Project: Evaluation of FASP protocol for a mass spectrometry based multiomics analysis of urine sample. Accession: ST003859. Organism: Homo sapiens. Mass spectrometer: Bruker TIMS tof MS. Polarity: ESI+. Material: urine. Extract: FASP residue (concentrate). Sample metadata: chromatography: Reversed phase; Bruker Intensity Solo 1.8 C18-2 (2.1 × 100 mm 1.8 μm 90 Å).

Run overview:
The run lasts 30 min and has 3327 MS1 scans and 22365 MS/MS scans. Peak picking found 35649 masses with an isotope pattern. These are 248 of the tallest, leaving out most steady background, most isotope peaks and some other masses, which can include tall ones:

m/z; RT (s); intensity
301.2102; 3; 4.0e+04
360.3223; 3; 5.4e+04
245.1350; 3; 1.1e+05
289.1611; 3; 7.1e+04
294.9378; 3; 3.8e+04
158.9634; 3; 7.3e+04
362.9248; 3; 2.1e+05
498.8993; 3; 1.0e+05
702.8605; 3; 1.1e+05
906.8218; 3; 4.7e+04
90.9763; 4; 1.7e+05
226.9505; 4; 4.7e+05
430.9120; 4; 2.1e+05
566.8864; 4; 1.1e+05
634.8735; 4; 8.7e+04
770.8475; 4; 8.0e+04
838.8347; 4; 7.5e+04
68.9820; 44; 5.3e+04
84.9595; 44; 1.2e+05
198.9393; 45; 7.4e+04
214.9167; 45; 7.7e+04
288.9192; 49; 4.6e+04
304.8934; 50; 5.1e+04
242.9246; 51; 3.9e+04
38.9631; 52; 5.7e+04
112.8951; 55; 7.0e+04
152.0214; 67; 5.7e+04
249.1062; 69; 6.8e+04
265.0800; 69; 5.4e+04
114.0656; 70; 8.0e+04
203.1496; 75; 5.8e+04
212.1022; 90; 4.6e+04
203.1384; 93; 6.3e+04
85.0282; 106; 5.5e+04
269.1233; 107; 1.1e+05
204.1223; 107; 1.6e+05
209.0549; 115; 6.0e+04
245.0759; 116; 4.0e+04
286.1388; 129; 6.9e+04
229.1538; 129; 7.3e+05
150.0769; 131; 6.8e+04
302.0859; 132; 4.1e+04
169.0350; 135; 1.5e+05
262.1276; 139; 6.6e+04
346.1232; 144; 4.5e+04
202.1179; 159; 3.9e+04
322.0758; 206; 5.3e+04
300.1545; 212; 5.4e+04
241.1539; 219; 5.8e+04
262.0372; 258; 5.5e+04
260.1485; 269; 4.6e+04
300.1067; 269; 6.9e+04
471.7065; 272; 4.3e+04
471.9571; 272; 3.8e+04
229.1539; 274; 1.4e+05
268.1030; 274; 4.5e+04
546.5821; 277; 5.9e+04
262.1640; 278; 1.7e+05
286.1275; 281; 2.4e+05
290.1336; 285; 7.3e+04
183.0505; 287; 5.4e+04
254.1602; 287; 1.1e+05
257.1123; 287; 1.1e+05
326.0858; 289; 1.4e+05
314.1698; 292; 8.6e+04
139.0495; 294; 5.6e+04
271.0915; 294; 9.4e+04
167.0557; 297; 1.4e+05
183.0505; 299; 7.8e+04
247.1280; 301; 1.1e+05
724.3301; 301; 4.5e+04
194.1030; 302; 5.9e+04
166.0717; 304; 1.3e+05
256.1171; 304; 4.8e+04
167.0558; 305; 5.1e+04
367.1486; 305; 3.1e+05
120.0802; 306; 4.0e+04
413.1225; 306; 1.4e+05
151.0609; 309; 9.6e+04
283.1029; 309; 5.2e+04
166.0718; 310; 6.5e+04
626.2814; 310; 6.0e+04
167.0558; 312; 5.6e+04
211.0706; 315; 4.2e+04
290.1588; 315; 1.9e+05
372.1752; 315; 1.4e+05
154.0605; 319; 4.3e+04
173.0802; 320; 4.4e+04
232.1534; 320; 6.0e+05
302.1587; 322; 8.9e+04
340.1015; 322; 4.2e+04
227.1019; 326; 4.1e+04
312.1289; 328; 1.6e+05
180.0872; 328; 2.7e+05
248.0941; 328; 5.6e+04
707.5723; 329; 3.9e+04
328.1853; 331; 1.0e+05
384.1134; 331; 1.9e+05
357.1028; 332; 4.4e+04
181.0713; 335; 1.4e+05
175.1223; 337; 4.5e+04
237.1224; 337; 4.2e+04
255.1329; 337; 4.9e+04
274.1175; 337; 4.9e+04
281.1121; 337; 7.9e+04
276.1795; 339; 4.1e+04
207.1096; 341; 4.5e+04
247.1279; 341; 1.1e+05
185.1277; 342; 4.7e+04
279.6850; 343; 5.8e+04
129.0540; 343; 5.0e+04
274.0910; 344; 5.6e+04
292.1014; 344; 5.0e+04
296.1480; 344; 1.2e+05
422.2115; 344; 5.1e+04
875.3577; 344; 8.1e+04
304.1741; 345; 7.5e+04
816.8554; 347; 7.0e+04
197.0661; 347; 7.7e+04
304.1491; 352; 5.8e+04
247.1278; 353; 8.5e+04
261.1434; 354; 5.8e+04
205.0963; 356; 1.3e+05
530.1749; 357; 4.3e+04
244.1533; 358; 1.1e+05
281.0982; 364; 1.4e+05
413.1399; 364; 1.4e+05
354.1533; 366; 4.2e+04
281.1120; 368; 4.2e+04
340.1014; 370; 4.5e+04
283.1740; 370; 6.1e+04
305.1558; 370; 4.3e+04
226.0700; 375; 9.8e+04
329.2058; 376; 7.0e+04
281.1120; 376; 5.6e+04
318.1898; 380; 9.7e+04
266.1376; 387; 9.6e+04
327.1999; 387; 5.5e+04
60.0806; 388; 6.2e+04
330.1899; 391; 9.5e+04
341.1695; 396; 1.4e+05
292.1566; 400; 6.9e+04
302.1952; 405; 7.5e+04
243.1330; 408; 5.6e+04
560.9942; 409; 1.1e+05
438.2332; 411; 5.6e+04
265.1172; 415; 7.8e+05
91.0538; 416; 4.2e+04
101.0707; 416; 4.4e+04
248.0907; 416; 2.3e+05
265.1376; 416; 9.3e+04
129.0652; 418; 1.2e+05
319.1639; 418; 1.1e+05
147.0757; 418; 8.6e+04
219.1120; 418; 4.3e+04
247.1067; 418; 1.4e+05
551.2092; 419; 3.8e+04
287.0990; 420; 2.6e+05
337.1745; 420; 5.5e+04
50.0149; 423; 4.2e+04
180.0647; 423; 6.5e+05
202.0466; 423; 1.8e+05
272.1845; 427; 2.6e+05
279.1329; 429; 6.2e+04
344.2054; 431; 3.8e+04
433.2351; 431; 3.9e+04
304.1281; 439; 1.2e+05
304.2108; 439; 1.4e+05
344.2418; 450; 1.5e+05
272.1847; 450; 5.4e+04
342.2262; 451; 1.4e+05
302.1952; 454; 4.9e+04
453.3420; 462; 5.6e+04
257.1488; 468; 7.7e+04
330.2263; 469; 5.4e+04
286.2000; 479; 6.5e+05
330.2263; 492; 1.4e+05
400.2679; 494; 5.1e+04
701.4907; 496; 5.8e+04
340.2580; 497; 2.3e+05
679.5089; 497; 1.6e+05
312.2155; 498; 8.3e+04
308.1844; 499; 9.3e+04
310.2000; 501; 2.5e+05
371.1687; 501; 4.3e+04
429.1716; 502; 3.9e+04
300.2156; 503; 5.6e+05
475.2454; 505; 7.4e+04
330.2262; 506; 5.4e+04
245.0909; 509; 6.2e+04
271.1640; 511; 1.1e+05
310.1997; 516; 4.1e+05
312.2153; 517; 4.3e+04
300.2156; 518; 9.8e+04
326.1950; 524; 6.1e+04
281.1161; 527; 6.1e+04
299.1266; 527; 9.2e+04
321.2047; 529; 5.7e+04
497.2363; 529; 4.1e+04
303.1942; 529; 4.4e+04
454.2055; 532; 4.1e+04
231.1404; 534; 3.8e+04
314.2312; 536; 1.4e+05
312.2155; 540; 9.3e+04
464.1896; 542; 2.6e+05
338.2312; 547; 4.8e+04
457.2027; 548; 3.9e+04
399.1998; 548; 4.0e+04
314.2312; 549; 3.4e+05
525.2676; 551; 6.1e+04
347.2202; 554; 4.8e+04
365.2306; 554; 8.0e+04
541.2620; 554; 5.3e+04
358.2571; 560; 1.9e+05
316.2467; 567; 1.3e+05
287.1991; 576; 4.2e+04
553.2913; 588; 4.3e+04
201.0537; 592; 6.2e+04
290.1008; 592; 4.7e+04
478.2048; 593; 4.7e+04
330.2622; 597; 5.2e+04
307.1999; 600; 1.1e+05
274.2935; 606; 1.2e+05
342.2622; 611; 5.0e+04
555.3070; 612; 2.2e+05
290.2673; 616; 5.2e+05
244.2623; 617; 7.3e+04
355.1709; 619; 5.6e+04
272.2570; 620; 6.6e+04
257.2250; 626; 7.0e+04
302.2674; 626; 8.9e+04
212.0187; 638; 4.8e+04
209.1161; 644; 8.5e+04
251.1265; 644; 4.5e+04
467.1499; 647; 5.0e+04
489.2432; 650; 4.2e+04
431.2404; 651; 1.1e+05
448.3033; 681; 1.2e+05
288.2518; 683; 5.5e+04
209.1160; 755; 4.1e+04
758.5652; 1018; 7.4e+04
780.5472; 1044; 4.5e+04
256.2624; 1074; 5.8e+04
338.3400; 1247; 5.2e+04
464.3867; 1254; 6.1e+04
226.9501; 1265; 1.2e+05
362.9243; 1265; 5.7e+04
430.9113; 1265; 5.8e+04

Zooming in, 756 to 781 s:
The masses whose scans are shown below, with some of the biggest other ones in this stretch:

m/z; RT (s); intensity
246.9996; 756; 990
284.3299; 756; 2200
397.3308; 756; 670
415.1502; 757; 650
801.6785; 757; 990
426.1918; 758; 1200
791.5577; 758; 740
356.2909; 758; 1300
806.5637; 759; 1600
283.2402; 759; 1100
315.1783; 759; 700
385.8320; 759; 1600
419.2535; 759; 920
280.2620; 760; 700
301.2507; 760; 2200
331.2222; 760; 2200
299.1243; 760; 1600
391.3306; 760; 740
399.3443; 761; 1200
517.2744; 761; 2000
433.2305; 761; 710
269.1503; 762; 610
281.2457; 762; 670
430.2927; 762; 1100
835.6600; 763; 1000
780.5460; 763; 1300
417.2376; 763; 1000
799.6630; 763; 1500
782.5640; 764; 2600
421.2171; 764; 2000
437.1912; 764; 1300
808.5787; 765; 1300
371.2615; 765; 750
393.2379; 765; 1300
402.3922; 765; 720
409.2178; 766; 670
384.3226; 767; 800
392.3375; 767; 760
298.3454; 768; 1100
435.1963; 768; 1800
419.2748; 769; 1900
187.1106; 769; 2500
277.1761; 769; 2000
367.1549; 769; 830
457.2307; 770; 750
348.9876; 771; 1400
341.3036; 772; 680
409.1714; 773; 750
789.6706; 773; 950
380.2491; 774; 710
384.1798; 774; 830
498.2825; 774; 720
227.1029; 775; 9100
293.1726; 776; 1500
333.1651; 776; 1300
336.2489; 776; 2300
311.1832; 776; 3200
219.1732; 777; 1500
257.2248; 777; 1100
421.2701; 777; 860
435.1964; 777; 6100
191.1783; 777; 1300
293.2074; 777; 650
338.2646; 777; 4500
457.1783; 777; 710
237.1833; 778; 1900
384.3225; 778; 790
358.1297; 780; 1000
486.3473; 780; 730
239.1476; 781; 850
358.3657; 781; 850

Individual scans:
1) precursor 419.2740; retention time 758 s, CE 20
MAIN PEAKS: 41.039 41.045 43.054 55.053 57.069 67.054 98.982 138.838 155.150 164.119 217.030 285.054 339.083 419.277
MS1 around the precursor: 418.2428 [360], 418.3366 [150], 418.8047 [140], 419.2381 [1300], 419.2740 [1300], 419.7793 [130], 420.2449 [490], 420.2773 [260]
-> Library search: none. Formula: undetermined. Small ions: 67.054 C5H7+, 43.054 C3H7+. The spectrum may be mixed.

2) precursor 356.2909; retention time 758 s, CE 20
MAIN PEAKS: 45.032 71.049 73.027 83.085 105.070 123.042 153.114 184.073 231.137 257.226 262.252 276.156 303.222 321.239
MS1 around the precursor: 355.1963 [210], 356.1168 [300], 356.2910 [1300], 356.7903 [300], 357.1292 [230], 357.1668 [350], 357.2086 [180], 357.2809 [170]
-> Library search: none. Formula: undetermined. Small ions: 105.070 C8H9+, 83.085 C6H11+, 71.049 C4H7O+.

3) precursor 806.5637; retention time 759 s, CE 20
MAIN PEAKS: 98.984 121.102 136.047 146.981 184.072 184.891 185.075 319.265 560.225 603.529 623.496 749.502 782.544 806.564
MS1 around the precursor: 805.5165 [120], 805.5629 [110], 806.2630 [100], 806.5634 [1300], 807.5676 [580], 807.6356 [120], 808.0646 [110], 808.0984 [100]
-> Tentative composition C46H81NO8P+. A better scan would help confirm this.

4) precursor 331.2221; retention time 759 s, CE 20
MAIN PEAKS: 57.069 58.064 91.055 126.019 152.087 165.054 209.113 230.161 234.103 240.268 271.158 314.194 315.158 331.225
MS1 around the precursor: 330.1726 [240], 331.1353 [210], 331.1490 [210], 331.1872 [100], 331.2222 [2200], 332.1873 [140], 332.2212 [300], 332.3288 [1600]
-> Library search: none. Formula: undetermined. Small ions: 126.019 C5H4NO3+, 58.064 C3H8N+, 57.069 C4H9+.

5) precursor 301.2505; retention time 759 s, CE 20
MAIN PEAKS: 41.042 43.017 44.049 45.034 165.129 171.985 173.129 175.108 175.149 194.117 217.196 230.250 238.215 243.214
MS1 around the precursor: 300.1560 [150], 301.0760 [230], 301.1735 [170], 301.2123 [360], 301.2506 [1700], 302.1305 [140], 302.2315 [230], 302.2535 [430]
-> Tentative composition C21H33O+. A better scan would help confirm this. Some main peaks are unassigned, so the spectrum may be mixed.

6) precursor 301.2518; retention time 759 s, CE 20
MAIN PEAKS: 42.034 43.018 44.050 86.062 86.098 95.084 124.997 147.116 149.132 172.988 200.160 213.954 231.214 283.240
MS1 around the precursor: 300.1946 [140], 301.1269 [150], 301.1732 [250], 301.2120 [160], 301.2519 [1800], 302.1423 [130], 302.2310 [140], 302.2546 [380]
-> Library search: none. Formula: undetermined. Mass differences fit H2O to 283.240. Small ions: 149.132 C11H17+, 147.116 C11H15+, 44.050 C2H6N+, 43.018 C2H3O+, 42.034 C2H4N+.

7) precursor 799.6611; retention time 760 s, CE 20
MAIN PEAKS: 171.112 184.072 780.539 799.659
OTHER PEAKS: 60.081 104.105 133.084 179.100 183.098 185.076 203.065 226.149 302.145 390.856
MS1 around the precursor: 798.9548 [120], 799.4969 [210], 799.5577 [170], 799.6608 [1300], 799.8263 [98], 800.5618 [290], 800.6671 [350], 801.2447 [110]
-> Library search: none. Formula: undetermined. Small ions: 171.112 C8H15N2O2+, 60.081 C3H10N+. The spectrum may be mixed.

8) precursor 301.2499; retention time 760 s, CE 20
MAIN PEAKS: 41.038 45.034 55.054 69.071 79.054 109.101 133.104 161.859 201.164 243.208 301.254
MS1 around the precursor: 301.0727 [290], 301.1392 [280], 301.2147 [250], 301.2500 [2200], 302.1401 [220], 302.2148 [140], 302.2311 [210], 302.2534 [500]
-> Tentative composition C21H33O+. A better scan would help confirm this. Confidence 0.70.
Ranked candidates: 3alpha-hydroxy-5alpha-pregnan-20-one, CC(=O)C1CCC2C3CCC4CC(O)CCC4(C)C3CCC12C as [M+H-H2O]+ 0.24; 5alpha-Pregn-2-en-20-one, CC(=O)C1CCC2C3CCC4CC=CCC4(C)C3CCC12C as [M+H]+ 0.06; CC1CC2(C)C(CCC3C4=C(CCC32)C(C)(C)CC4)CC1=O as [M+H]+ 0.03; other 0.67
Assigned peaks: 41.038 C3H5+; 45.034 C2H5O+; 55.054 C4H7+; 79.054 C6H7+; 109.101 C8H13+; 301.254 C21H33O+ (precursor)

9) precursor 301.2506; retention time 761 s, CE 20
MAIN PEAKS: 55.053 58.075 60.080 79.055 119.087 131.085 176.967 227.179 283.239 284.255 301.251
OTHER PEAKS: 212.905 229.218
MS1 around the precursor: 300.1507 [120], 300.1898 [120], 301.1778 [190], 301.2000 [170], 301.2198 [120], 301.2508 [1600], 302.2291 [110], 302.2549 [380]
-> Tentative composition C21H33O+. A better scan would help confirm this.

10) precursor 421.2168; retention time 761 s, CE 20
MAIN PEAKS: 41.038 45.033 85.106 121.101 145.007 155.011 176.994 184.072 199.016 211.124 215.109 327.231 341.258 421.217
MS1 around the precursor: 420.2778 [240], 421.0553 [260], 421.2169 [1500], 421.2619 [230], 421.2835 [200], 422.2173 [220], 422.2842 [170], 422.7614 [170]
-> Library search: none. Formula: undetermined. Small ions: 121.101 C9H13+, 45.033 C2H5O+, 41.038 C3H5+.

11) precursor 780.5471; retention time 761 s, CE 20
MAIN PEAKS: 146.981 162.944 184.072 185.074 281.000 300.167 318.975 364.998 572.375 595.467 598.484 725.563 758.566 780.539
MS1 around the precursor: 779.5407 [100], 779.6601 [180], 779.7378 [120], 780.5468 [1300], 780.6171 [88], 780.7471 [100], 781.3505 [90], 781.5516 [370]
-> Tentative composition C42H80NNaO8P+.

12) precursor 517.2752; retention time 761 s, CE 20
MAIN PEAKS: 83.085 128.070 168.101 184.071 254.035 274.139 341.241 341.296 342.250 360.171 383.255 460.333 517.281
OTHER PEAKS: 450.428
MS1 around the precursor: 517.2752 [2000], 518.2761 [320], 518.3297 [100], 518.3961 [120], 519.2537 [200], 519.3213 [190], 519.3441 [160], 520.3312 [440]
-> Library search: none. Formula candidates: C23H42N4O7P+, score 0.50. Small ions: 168.101 C9H14NO2+, 128.070 C6H10NO2+, 83.085 C6H11+.

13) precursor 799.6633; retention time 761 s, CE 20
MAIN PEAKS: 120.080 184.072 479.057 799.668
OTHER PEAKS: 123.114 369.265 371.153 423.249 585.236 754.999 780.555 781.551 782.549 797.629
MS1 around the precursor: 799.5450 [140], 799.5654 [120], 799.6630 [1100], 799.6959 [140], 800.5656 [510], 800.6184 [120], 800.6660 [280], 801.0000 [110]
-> Ion C46H92N2O6P+, likely [M+H]+ of C46H91N2O6P; structure open. Confidence 0.74.
Assigned peaks: 120.080 C8H10N+; 184.072 C5H15NO4P+; 799.668 C46H92N2O6P+ (precursor)

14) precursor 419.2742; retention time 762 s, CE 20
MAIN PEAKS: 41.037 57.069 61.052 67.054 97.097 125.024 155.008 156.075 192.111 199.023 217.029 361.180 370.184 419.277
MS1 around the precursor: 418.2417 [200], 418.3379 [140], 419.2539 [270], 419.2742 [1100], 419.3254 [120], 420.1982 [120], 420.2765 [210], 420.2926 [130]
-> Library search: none. Formula: undetermined. Small ions: 67.054 C5H7+.

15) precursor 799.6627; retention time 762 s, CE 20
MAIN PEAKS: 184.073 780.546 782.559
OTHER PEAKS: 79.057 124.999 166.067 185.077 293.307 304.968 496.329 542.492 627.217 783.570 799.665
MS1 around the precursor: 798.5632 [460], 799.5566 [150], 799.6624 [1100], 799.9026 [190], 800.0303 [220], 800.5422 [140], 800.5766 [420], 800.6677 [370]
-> sphingomyelin; SM 41:2;O2; C46H91N2O6P; [M+H]+.
Assigned peaks: 124.999 C2H6O4P+; 184.073 C5H15NO4P+; 799.665 C46H92N2O6P+ (precursor)

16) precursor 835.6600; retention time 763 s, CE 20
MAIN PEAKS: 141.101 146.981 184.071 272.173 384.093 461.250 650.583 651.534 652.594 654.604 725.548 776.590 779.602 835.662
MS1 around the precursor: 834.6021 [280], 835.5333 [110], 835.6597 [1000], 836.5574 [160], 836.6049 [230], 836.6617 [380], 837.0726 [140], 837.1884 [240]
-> Lipid SM 42:2;O2 (C47H93N2O6P, [M+Na]+); chains and positions are not fixed. This ion alone may not settle the call. Confidence 0.92.
Assigned peaks: 141.101 C7H13N2O+; 146.981 C2H5NaO4P+; 651.534 C39H74NO4P+•; 776.590 C44H84NNaO6P+ (loss of C3H9N); 779.602 C43H85N2NaO6P+ (loss of C4H8); 835.662 C47H93N2NaO6P+ (precursor)

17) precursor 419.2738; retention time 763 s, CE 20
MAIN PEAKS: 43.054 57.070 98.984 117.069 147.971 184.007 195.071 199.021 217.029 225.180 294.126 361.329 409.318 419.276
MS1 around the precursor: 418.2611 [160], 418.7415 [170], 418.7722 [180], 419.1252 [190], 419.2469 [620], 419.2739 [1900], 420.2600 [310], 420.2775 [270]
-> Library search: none. Formula: undetermined. Small ions: 57.070 C4H9+, 43.054 C3H7+.

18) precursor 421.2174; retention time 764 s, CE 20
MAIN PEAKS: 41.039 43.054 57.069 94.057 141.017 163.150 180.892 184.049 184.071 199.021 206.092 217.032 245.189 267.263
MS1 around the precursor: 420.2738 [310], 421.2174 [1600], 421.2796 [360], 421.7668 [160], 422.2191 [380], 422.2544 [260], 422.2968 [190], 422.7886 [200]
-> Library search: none. Formula: undetermined. Small ions: 43.054 C3H7+, 41.039 C3H5+.

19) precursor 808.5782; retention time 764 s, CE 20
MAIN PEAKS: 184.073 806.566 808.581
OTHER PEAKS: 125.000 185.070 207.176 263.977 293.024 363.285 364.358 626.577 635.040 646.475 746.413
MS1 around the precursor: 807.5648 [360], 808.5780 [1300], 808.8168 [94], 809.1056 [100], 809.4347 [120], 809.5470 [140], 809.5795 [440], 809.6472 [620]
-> Tentative composition C44H84NNaO8P+. Confidence 0.57.
Assigned peaks: 125.000 C2H6O4P+; 363.285 C21H40NaO3+; 646.475 C33H70NNaO7P+; 808.581 C44H84NNaO8P+ (precursor)

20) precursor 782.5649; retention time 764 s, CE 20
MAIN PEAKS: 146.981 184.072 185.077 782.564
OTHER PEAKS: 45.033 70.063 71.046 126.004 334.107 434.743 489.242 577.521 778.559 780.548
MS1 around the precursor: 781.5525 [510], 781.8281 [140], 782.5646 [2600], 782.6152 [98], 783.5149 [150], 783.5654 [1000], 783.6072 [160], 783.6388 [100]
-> Tentative composition C44H81NO8P+. Confidence 0.74.
Assigned peaks: 45.033 C2H5O+; 184.072 C5H15NO4P+; 782.564 C44H81NO8P+ (precursor)

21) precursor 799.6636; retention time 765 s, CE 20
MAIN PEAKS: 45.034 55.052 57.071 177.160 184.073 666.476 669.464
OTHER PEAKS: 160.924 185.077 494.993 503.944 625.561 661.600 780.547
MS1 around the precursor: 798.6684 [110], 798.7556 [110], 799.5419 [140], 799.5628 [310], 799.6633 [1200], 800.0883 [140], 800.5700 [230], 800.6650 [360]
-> Lipid: SM 41:2;O2 (C46H91N2O6P, [M+H]+).
Assigned peaks: 45.034 C2H5O+; 177.160 C8H21N2O2+; 184.073 C5H15NO4P+

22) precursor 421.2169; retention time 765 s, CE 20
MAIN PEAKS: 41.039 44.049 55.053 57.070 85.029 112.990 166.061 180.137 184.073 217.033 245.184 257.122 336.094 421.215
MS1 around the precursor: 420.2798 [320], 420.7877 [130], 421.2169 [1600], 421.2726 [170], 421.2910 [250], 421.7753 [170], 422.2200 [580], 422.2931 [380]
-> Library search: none. Formula: undetermined. Small ions: 57.070 C4H9+, 41.039 C3H5+.

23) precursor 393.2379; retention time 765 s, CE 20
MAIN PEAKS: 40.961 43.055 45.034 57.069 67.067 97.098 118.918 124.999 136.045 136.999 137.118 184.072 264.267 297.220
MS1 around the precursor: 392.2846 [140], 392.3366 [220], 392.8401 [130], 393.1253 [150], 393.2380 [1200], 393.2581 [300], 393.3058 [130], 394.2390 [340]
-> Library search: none. Formula: undetermined. Small ions: 57.069 C4H9+. The spectrum may be mixed.

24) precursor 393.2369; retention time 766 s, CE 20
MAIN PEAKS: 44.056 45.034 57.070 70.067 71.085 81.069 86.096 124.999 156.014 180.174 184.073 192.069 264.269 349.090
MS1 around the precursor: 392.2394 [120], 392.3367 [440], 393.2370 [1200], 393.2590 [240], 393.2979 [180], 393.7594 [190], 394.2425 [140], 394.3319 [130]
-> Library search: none. Formula: undetermined. Small ions: 86.096 C5H12N+, 81.069 C6H9+, 71.085 C5H11+, 57.070 C4H9+.

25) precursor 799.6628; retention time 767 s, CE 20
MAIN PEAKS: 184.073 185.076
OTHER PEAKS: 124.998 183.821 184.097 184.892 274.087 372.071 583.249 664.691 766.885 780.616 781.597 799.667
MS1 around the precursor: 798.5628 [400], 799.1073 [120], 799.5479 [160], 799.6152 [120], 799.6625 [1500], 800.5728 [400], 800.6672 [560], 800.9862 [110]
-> [M+H]+ of SM 41:2;O2, C46H91N2O6P (rule-based lipid annotation). Sum composition; the individual chains are not resolved.
Assigned peaks: 184.073 C5H15NO4P+; 799.667 C46H92N2O6P+ (precursor)

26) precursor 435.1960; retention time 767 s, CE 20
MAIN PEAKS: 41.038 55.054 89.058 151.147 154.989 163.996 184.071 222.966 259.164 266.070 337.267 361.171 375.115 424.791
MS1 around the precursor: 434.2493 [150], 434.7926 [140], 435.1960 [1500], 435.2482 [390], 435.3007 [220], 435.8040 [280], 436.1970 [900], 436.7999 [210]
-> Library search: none. Formula: undetermined. Mass differences fit C6H8O6 to 259.164. Small ions: 55.054 C4H7+, 41.038 C3H5+.

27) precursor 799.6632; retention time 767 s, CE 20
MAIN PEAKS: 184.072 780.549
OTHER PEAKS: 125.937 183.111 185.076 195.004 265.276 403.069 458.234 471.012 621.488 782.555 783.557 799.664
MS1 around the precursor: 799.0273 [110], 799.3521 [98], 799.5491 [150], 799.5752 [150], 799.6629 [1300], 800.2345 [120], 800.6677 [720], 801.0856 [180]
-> Level 3: SM 41:2;O2 | C46H91N2O6P | [M+H]+.
Assigned peaks: 184.072 C5H15NO4P+

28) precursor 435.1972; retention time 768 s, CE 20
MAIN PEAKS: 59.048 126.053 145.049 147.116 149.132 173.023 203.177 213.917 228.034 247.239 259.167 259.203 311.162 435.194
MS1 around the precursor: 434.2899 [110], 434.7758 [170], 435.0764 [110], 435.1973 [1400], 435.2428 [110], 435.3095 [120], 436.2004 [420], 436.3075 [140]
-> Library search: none. Formula: undetermined. Mass differences fit C6H8O6 to 259.167. Small ions: 149.132 C11H17+, 147.116 C11H15+, 59.048 C3H7O+.

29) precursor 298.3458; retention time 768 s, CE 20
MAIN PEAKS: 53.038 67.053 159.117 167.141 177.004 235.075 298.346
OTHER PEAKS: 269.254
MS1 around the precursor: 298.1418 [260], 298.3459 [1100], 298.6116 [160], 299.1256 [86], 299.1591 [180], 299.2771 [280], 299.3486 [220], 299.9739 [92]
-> Tentative composition C20H44N+.

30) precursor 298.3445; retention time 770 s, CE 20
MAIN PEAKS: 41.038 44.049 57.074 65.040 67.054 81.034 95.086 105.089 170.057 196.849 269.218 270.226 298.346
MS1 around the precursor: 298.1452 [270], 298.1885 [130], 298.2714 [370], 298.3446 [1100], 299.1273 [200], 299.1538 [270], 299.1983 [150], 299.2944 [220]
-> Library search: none. Formula: undetermined. Small ions: 81.034 C5H5O+, 67.054 C5H7+, 44.049 C2H6N+, 41.038 C3H5+. The spectrum may be mixed.

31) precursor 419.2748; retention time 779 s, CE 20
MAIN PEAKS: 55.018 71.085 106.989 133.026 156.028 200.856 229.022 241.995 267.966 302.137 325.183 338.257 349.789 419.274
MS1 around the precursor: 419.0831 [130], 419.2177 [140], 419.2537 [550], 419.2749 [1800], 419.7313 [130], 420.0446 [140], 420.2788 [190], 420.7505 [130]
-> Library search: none. Formula: undetermined. Small ions: 71.085 C5H11+, 55.018 C3H3O+.

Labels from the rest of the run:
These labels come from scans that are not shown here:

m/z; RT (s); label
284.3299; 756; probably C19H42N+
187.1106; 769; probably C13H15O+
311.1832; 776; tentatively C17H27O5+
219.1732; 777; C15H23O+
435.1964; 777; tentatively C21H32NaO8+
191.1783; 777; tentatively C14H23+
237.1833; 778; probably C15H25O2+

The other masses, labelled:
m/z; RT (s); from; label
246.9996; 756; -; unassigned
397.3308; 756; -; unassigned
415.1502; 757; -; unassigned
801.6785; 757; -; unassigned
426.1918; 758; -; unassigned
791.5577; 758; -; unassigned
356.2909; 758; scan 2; unassigned
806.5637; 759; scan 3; tentatively C46H81NO8P+
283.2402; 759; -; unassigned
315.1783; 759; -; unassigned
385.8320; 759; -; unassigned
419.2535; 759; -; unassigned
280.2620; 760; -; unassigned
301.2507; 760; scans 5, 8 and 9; tentatively C21H33O+ (the spectrum may be mixed)
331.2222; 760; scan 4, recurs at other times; unassigned (perhaps background, or a peak's tail)
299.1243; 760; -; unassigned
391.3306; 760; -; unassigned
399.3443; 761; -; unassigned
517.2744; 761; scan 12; unassigned
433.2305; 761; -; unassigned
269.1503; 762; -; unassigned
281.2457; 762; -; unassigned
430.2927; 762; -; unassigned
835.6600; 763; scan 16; likely SM 42:2;O2, C47H93N2O6P [M+Na]+
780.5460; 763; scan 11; tentatively C42H80NNaO8P+
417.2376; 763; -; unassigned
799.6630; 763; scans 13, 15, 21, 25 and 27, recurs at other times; SM 41:2;O2, C46H91N2O6P [M+H]+ (perhaps background, or a peak's tail)
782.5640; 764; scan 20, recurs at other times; tentatively C44H81NO8P+ (perhaps background, or a peak's tail)
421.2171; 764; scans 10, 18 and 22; unassigned
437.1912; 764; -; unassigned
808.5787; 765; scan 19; tentatively C44H84NNaO8P+
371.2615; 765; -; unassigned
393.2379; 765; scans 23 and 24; unassigned
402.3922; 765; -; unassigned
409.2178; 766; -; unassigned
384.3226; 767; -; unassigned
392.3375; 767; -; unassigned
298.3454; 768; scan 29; tentatively C20H44N+
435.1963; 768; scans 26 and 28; unassigned
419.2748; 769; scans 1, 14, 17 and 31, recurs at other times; unassigned (perhaps background, or a peak's tail)
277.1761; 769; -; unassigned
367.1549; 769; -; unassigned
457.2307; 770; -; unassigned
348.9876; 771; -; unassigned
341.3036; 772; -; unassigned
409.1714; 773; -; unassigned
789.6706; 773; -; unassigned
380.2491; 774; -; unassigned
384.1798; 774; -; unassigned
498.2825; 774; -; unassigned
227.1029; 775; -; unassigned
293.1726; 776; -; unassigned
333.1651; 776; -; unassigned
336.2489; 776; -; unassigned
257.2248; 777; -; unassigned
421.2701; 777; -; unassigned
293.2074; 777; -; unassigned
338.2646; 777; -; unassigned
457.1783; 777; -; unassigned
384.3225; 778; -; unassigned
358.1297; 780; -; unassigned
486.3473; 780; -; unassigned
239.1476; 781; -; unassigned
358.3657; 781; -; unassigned